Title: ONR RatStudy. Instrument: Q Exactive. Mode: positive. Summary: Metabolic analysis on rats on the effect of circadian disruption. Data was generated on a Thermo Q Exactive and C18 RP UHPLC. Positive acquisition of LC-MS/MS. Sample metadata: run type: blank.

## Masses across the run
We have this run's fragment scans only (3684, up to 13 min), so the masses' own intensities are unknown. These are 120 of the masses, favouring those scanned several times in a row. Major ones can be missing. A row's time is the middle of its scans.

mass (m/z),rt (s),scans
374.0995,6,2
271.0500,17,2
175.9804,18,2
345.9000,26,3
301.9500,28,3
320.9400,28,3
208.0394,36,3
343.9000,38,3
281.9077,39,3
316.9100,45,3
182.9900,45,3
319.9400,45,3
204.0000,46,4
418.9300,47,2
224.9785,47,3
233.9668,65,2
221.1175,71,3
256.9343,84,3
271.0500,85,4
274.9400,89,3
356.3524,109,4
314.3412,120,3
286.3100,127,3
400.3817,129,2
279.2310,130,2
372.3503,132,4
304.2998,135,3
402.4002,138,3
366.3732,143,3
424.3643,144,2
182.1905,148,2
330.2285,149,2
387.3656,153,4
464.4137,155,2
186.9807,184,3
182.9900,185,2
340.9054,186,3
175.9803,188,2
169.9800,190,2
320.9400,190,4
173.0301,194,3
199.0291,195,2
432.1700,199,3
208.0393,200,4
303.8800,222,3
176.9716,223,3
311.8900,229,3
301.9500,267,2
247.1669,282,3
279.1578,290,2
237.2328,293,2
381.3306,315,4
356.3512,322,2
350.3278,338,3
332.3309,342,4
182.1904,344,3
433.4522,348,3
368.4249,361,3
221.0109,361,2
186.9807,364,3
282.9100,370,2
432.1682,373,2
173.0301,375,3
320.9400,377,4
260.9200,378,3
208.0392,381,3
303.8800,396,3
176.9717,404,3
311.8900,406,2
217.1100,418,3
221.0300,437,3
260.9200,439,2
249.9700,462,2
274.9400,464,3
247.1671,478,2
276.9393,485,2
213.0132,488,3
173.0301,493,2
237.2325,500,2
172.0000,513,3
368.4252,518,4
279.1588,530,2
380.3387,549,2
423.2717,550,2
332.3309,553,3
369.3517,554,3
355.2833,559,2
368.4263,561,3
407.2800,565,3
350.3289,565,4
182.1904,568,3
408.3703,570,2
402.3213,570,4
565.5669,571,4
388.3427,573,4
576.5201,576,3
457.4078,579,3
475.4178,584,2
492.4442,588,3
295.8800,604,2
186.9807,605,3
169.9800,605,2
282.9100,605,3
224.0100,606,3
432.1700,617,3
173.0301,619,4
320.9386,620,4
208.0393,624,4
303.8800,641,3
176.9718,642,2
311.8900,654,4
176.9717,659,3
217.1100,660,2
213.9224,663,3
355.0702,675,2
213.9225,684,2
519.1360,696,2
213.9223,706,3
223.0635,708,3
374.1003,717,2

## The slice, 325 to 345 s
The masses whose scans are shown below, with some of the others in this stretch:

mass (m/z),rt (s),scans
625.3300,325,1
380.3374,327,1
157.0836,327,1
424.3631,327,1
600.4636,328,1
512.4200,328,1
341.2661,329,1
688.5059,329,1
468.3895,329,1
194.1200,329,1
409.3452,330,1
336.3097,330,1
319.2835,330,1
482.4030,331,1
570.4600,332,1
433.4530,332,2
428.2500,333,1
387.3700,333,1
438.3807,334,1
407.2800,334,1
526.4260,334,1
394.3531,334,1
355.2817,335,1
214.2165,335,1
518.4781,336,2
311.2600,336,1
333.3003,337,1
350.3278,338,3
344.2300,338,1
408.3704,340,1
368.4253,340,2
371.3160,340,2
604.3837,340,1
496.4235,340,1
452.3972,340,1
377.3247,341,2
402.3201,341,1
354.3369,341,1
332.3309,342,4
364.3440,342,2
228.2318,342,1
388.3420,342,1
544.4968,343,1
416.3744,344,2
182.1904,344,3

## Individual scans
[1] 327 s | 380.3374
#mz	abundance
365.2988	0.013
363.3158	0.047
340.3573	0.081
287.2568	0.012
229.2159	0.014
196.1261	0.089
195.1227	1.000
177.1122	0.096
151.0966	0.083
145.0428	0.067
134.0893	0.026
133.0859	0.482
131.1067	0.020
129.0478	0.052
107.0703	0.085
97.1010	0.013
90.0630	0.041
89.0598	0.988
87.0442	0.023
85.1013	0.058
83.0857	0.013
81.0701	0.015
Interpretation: Likely 3,6,9,12-Tetraoxatetracosan-1-ol, CCCCCCCCCCCCOCCOCCOCCOCCO or a close isomer (C20H42O5, [M+NH4]+). Estimated probability 0.84. Likely class: Organooxygen compounds.
Annotated peaks: 85.1013: C6H13+ | 107.0703: C4H11O3+ | 151.0966: C6H15O4+ | 195.1227: C8H19O5+
Chance of each structure for C20H42O5 [M+NH4]+: 3,6,9,12-Tetraoxatetracosan-1-ol, CCCCCCCCCCCCOCCOCCOCCOCCO, p=0.34 | 2-[2-[2-(2-dodecan-2-yloxyethoxy)ethoxy]ethoxy]ethanol, CCCCCCCCCCC(C)OCCOCCOCCOCCO, p=0.09 | 2-[2-[2-(2-dodecan-3-yloxyethoxy)ethoxy]ethoxy]ethanol, CCCCCCCCCC(CC)OCCOCCOCCOCCO, p=0.06 | not listed, p=0.51

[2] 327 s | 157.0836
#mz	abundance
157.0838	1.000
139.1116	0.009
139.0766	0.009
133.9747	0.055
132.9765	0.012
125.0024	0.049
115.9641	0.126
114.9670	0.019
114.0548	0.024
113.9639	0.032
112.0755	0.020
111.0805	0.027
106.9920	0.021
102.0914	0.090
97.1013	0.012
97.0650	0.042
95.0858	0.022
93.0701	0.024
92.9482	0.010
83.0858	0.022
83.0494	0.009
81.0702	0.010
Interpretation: Best ion formula, uncertain: C6H14NaO3+. This spectrum alone may not be enough to confirm it.

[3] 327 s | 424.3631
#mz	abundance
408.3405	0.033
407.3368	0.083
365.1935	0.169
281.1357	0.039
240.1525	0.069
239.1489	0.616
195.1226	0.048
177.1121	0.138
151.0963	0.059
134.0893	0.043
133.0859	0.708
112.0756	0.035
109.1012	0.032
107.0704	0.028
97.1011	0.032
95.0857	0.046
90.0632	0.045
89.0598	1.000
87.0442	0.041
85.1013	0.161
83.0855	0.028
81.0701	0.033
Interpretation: [M+NH4]+ of C22H46O6: Laureth-5, CCCCCCCCCCCCOCCOCCOCCOCCOCCO, or an isomer much like it. Estimated probability 0.92. Likely class: Organooxygen compounds.
Annotated peaks: 85.1013: C6H13+ | 87.0442: C4H7O2+ | 95.0857: C7H11+ | 151.0963: C6H15O4+ | 195.1226: C8H19O5+ | 239.1489: C10H23O6+ | 407.3368: C22H47O6+ (NH3 lost)
Chance of each structure for C22H46O6 [M+NH4]+: Laureth-5, CCCCCCCCCCCCOCCOCCOCCOCCOCCO, p=0.40 | not listed, p=0.60

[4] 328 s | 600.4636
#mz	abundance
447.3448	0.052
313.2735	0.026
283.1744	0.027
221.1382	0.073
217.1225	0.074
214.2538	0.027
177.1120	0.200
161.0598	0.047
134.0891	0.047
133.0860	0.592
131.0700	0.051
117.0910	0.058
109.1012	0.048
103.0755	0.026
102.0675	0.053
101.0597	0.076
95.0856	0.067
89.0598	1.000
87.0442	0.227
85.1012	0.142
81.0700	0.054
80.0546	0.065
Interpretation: Formula C30H62O10, ion [M+NH4]+. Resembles Polidocanol (CCCCCCCCCCCCOCCOCCOCCOCCOCCOCCOCCOCCOCCO) but not peak for peak; possibly an isomer. Chain, branch and double-bond positions are not determined.
Annotated peaks: 85.1012: C6H13+ | 87.0442: C4H7O2+ | 89.0598: C4H9O2+ | 117.0910: C6H13O2+ | 131.0700: C6H11O3+ | 133.0860: C6H13O3+ | 177.1120: C8H17O4+ | 221.1382: C10H21O5+ | 283.1744: C12H27O7+

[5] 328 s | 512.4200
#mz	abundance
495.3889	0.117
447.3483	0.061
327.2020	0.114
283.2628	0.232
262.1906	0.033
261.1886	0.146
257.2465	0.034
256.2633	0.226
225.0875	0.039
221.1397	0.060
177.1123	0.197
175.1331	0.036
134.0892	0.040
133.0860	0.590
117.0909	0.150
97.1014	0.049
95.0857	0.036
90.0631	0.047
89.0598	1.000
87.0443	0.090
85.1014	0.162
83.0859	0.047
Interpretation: Ion formula C26H58NO8+; adduct and structure open. Estimated probability 0.99. Likely class: Organooxygen compounds.
Annotated peaks: 83.0859: C6H11+ | 85.1014: C6H13+ | 87.0443: C4H7O2+ | 89.0598: C4H9O2+ | 97.1014: C7H13+ | 117.0909: C6H13O2+ | 133.0860: C6H13O3+ | 177.1123: C8H17O4+ | 221.1397: C10H21O5+ | 256.2633: C16H34NO+ | 327.2020: C14H31O8+ | 495.3889: C26H55O8+ (NH3 lost)

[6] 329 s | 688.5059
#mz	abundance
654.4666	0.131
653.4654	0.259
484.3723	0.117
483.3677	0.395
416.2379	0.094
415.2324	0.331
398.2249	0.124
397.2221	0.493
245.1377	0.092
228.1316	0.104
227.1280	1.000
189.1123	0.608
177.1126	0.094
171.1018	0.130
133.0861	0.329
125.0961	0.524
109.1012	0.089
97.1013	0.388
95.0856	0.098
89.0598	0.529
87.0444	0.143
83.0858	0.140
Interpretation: No confident match or formula.

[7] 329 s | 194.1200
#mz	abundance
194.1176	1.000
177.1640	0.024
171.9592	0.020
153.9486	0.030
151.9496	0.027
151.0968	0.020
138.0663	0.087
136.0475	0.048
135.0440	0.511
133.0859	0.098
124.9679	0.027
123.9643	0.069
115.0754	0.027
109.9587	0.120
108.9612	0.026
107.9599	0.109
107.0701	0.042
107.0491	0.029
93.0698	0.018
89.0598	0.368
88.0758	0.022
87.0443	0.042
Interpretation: Ion formula C11H16NO2+; adduct and structure open. Estimated probability 0.92.
Annotated peaks: 87.0443: C4H7O2+ | 88.0758: C4H10NO+ | 107.0491: C7H7O+ (C4H9NO lost) | 115.0754: C6H11O2+ (C5H5N lost) | 135.0440: C8H7O2+ (C3H9N lost) | 194.1176: precursor

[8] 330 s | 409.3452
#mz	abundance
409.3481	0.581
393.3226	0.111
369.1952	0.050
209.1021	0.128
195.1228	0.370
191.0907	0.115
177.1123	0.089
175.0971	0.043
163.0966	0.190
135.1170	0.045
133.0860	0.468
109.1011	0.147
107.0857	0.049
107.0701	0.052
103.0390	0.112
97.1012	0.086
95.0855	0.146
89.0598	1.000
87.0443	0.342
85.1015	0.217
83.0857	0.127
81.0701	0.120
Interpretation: Best ion formula, uncertain: C29H45O+. This spectrum alone may not be enough to confirm it. Much of the strong signal is not assigned to this ion.

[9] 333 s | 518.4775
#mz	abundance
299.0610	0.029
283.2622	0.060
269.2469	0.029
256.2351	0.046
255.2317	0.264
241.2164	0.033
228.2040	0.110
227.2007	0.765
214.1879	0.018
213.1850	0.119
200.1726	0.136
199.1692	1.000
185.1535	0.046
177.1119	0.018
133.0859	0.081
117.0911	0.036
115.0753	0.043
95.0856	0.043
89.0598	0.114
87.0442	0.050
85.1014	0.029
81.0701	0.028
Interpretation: C30H64NO5+; most likely C30H60O5 as [M+NH4]+. No structure assigned. Estimated probability 0.92. Likely class: Fatty Acyls.
Annotated peaks: 87.0442: C4H7O2+ | 95.0856: C7H11+ | 115.0753: C6H11O2+ | 185.1535: C11H21O2+ | 199.1692: C12H23O2+ | 213.1850: C13H25O2+ | 227.2007: C14H27O2+ | 255.2317: C16H31O2+ | 283.2622: C18H35O2+
Chance of each structure for C30H60O5 [M+NH4]+: 2-[2-(2-dodecoxyethoxy)ethoxy]ethyl dodecanoate, CCCCCCCCCCCCOCCOCCOCCOC(=O)CCCCCCCCCCC, p=0.45 | 2-[2-(2-tetradecoxyethoxy)ethoxy]ethyl decanoate, CCCCCCCCCCCCCCOCCOCCOCCOC(=O)CCCCCCCCC, p=0.06 | CCCCCCCCCCCCCCCCCCCCCCCC(=O)OCCOCCOCCO (in silico), p=0.05 | not listed, p=0.44

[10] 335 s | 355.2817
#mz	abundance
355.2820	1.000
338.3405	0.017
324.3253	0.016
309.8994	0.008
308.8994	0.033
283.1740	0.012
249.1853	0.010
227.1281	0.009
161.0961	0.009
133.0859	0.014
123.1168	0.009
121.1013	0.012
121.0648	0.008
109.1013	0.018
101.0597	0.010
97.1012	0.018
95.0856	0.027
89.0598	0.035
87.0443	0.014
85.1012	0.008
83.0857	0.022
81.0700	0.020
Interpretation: Best ion formula, uncertain: C21H39O4+. This scan alone may not settle the call. Estimated probability 0.90.
Annotated peaks: 81.0700: C6H9+ | 83.0857: C6H11+ | 85.1012: C6H13+ | 87.0443: C4H7O2+ | 95.0856: C7H11+ | 97.1012: C7H13+ | 101.0597: C5H9O2+ | 109.1013: C8H13+ | 121.0648: C8H9O+ | 121.1013: C9H13+ | 123.1168: C9H15+ | 161.0961: C11H13O+ | 227.1281: C12H19O4+ | 355.2820: precursor

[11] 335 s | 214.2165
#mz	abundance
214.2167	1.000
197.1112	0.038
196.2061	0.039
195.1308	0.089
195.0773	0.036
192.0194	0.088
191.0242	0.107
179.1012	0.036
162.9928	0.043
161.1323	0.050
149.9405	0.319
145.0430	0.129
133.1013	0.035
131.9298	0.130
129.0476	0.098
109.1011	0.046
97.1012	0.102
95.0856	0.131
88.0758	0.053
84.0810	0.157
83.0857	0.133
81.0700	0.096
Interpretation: Best ion formula, uncertain: C13H28NO+.

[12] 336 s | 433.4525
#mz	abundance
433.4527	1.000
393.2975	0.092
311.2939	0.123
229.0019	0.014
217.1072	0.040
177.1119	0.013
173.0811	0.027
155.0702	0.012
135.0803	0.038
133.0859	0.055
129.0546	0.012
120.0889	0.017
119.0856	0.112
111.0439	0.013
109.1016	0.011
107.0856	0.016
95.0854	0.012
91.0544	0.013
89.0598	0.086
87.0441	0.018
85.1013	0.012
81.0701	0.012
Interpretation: Unknown.

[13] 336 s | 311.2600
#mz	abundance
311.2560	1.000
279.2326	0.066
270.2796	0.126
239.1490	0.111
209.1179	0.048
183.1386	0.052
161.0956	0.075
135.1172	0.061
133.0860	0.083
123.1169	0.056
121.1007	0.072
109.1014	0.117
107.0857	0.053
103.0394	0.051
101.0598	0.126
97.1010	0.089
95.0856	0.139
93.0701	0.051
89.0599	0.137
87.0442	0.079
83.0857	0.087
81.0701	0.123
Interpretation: Best ion formula, uncertain: C19H35O3+. Estimated probability 0.60.
Annotated peaks: 81.0701: C6H9+ | 83.0857: C6H11+ | 87.0442: C4H7O2+ | 93.0701: C7H9+ | 95.0856: C7H11+ | 97.1010: C7H13+ | 101.0598: C5H9O2+ | 103.0394: C4H7O3+ | 107.0857: C8H11+ | 109.1014: C8H13+ | 121.1007: C9H13+ | 123.1169: C9H15+ | 135.1172: C10H15+ | 161.0956: C11H13O+ | 183.1386: C11H19O2+ | 279.2326: C18H31O2+ (CH4O lost) | 311.2560: precursor

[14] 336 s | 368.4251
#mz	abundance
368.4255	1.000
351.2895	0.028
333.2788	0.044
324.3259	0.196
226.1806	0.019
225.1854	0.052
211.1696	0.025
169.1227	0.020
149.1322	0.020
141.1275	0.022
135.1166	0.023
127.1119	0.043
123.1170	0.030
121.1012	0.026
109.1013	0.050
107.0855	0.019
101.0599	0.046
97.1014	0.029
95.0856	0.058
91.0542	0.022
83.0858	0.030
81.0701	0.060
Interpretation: Unknown.

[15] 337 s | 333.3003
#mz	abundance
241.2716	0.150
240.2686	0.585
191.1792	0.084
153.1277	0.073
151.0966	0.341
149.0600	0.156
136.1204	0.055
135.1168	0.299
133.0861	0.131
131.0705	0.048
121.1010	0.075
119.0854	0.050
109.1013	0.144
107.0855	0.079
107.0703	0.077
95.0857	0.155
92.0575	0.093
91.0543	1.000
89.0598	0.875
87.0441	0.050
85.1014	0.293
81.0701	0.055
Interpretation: Tentatively 2-[2-(2-tridecoxyethoxy)ethoxy]ethanol, CCCCCCCCCCCCCOCCOCCOCCO or a related isomer (C19H40O4, [M+H]+). Estimated probability 0.52. Likely class: Organooxygen compounds.
Annotated peaks: 81.0701: C6H9+ | 85.1014: C6H13+ | 87.0441: C4H7O2+ | 91.0543: C7H7+ | 95.0857: C7H11+ | 107.0703: C4H11O3+ | 107.0855: C8H11+ | 109.1013: C8H13+ | 119.0854: C9H11+ | 121.1010: C9H13+ | 131.0705: C6H11O3+ | 135.1168: C10H15+ | 151.0966: C6H15O4+ | 153.1277: C10H17O+
Chance of each structure for C19H40O4 [M+H]+: 2-[2-(2-tridecoxyethoxy)ethoxy]ethanol, CCCCCCCCCCCCCOCCOCCOCCO, p=0.34 | 2-[2-[2-(11-methyldodecoxy)ethoxy]ethoxy]ethanol, CC(C)CCCCCCCCCCOCCOCCOCCO, p=0.04 | not listed, p=0.62

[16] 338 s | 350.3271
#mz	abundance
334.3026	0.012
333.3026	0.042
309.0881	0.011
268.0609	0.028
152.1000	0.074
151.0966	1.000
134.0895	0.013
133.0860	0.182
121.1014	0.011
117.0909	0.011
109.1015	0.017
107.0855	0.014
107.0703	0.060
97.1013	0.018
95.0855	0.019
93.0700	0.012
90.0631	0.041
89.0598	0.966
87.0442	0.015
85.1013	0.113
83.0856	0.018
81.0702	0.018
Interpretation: Comes out with scan 15, and the two masses fit one molecule, C19H40O4, as [M+H]+ there and [M+NH4]+ here. Tentatively 2-[2-(2-tridecoxyethoxy)ethoxy]ethanol, CCCCCCCCCCCCCOCCOCCOCCO or a related isomer (C19H40O4, [M+NH4]+). Estimated probability 0.52.
Annotated peaks: 85.1013: C6H13+ | 107.0703: C4H11O3+ | 151.0966: C6H15O4+ | 333.3026: C19H41O4+ (NH3 lost)
Chance of each structure for C19H40O4 [M+NH4]+: 2-[2-(2-tridecoxyethoxy)ethoxy]ethanol, CCCCCCCCCCCCCOCCOCCOCCO, p=0.31 | 2-[2-(2-tridecan-2-yloxyethoxy)ethoxy]ethanol, CCCCCCCCCCCC(C)OCCOCCOCCO, p=0.09 | not listed, p=0.60

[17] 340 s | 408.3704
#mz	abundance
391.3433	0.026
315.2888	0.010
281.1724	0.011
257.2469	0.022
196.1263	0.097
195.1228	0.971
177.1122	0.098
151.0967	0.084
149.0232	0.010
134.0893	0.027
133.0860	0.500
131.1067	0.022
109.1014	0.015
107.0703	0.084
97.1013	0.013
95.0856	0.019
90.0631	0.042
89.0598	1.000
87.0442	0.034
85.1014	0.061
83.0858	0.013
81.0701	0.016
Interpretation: Tentatively 2-[2-[2-(2-tetradecoxyethoxy)ethoxy]ethoxy]ethanol, CCCCCCCCCCCCCCOCCOCCOCCOCCO or a related isomer (C22H46O5, [M+NH4]+). Estimated probability 0.51. Likely class: Organooxygen compounds.
Annotated peaks: 85.1014: C6H13+ | 107.0703: C4H11O3+ | 151.0967: C6H15O4+ | 195.1228: C8H19O5+
Chance of each structure for C22H46O5 [M+NH4]+: 2-[2-[2-(2-tetradecoxyethoxy)ethoxy]ethoxy]ethanol, CCCCCCCCCCCCCCOCCOCCOCCOCCO, p=0.37 | not listed, p=0.63

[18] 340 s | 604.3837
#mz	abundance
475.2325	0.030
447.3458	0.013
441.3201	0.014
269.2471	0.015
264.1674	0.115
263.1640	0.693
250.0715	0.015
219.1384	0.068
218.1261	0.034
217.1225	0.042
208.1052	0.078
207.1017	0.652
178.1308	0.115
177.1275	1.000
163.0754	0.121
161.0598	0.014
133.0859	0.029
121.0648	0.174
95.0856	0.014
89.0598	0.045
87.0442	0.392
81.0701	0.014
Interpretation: [M+NH4]+ of C34H50O8: Cc1cc(CCC(=O)OCCOCCOCCOC(=O)CCc2cc(C)c(O)c(C(C)(C)C)c2)cc(C(C)(C)C)c1O, or an isomer much like it. Estimated probability 0.94. Likely class: Benzene and substituted derivatives.
Annotated peaks: 87.0442: C4H7O2+ | 121.0648: C8H9O+ | 163.0754: C10H11O2+ | 177.1275: C12H17O+ | 207.1017: C12H15O3+ | 217.1225: C14H17O2+ | 219.1384: C14H19O2+ | 263.1640: C16H23O3+
Chance of each structure for C34H50O8 [M+NH4]+: Cc1cc(CCC(=O)OCCOCCOCCOC(=O)CCc2cc(C)c(O)c(C(C)(C)C)c2)cc(C(C)(C)C)c1O, p=0.43 | not listed, p=0.57

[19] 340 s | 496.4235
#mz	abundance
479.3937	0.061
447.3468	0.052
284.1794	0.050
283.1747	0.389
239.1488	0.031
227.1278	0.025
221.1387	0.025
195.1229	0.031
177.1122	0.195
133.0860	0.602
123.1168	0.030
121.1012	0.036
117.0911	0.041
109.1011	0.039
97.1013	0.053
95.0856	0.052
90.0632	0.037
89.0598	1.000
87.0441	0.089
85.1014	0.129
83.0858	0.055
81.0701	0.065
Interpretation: C26H58NO7+; most likely C26H54O7 as [M+NH4]+. No structure assigned. Estimated probability 0.88.
Annotated peaks: 81.0701: C6H9+ | 83.0858: C6H11+ | 85.1014: C6H13+ | 87.0441: C4H7O2+ | 95.0856: C7H11+ | 97.1013: C7H13+ | 117.0911: C6H13O2+ | 283.1747: C12H27O7+ | 479.3937: C26H55O7+ (NH3 lost)

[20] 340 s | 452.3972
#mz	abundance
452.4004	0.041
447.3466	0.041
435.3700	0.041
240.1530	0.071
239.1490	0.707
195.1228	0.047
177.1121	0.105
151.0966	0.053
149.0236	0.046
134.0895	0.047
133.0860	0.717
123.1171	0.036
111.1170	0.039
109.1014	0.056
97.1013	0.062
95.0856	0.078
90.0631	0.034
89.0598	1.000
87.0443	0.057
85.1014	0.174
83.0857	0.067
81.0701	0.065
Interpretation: Tentatively CCCCCCCCCCCCCCOCCOCCOCCOCCOCCO or a related isomer (C24H50O6, [M+NH4]+). Estimated probability 0.52. Likely class: Organooxygen compounds.
Annotated peaks: 81.0701: C6H9+ | 83.0857: C6H11+ | 85.1014: C6H13+ | 87.0443: C4H7O2+ | 95.0856: C7H11+ | 97.1013: C7H13+ | 109.1014: C8H13+ | 151.0966: C6H15O4+ | 195.1228: C8H19O5+ | 239.1490: C10H23O6+ | 435.3700: C24H51O6+ (NH3 lost)
Chance of each structure for C24H50O6 [M+NH4]+: CCCCCCCCCCCCCCOCCOCCOCCOCCOCCO, p=0.42 | not listed, p=0.58

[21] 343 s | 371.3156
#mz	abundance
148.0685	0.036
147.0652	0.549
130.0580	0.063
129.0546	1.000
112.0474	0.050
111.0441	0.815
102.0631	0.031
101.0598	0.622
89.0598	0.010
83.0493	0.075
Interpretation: Neutral formula C22H42O4 ([M+H]+); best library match Di(2-ethylhexyl) adipate, SMILES CCCCC(CC)COC(=O)CCCCC(=O)OCC(CC)CCCC. Compound class: Lipids and lipid-like molecules > Fatty Acyls.
Annotated peaks: 83.0493: C5H7O+ | 101.0598: C5H9O2+ | 111.0441: C6H7O2+ | 129.0546: C6H9O3+ | 147.0652: C6H11O4+

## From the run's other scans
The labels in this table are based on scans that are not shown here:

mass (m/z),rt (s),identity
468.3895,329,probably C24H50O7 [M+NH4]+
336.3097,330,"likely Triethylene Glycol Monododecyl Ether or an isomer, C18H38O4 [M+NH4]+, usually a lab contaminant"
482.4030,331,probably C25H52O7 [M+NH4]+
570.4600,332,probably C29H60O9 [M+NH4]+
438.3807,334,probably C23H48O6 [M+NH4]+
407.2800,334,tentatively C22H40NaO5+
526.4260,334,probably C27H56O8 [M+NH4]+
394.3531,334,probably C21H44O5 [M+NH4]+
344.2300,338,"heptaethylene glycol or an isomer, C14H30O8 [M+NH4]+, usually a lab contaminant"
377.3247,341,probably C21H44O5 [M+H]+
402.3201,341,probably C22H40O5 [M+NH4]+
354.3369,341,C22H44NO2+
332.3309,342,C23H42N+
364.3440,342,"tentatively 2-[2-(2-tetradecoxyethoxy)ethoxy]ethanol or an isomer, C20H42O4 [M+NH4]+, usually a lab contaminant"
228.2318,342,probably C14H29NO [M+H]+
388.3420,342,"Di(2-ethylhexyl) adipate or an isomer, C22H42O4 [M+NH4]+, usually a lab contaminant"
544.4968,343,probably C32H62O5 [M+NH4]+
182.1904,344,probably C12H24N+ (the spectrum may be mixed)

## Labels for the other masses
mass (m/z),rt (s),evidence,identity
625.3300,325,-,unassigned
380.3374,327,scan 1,"likely 3,6,9,12-Tetraoxatetracosan-1-ol or an isomer, C20H42O5 [M+NH4]+, usually a lab contaminant"
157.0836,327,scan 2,tentatively C6H14NaO3+
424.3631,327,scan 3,"Laureth-5 or an isomer, C22H46O6 [M+NH4]+, usually a lab contaminant"
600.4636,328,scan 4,"tentatively Polidocanol or an isomer, C30H62O10 [M+NH4]+, usually a lab contaminant"
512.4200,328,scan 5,C26H58NO8+
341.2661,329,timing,"probably [M+Na]+ of the molecule that gives 336.3097 (likely Triethylene Glycol Monododecyl Ether or an isomer), usually a lab contaminant"
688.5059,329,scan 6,unassigned
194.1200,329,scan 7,C11H16NO2+
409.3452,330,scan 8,tentatively C29H45O+ (the spectrum may be mixed)
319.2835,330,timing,"probably [M+H]+ of the molecule that gives 336.3097 (likely Triethylene Glycol Monododecyl Ether or an isomer), usually a lab contaminant"
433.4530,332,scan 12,unassigned
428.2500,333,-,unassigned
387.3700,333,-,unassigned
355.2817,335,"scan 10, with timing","tentatively C21H39O4+, though it may just be [M+Na]+ of the molecule that gives 333.3003 (tentatively 2-[2-(2-tridecoxyethoxy)ethoxy]ethanol or an isomer), usually a lab contaminant"
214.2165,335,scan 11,tentatively C13H28NO+
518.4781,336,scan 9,probably C30H60O5 [M+NH4]+
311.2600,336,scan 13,tentatively C19H35O3+
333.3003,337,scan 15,"tentatively 2-[2-(2-tridecoxyethoxy)ethoxy]ethanol or an isomer, C19H40O4 [M+H]+, usually a lab contaminant"
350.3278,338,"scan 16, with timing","probably [M+NH4]+ of the molecule that gives 333.3003 (tentatively 2-[2-(2-tridecoxyethoxy)ethoxy]ethanol or an isomer), usually a lab contaminant"
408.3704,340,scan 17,"tentatively 2-[2-[2-(2-tetradecoxyethoxy)ethoxy]ethoxy]ethanol or an isomer, C22H46O5 [M+NH4]+, usually a lab contaminant"
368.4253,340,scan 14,unassigned
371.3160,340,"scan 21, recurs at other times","putatively Di(2-ethylhexyl) adipate, C22H42O4 [M+H]+, usually a lab contaminant (perhaps background, or a peak's tail)"
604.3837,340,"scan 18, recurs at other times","Cc1cc(CCC(=O)OCCOCCOCCOC(=O)CCc2cc(C)c(O)c(C(C)(C)C)c2)cc(C(C)(C)C)c1O or an isomer, C34H50O8 [M+NH4]+, usually a lab contaminant (perhaps background, or a peak's tail)"
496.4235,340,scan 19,probably C26H54O7 [M+NH4]+
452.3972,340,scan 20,"tentatively CCCCCCCCCCCCCCOCCOCCOCCOCCOCCO or an isomer, C24H50O6 [M+NH4]+, usually a lab contaminant"
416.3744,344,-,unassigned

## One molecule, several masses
- At 330 s, 3 masses probably come from one molecule, likely Triethylene Glycol Monododecyl Ether or an isomer (C18H38O4), usually a lab contaminant: 336.3097 [M+NH4]+, 319.2835 [M+H]+ and 341.2661 [M+Na]+.
- At 337 s, 2 masses probably come from one molecule, tentatively 2-[2-(2-tridecoxyethoxy)ethoxy]ethanol or an isomer (C19H40O4), usually a lab contaminant: 333.3003 [M+H]+ and 350.3278 [M+NH4]+.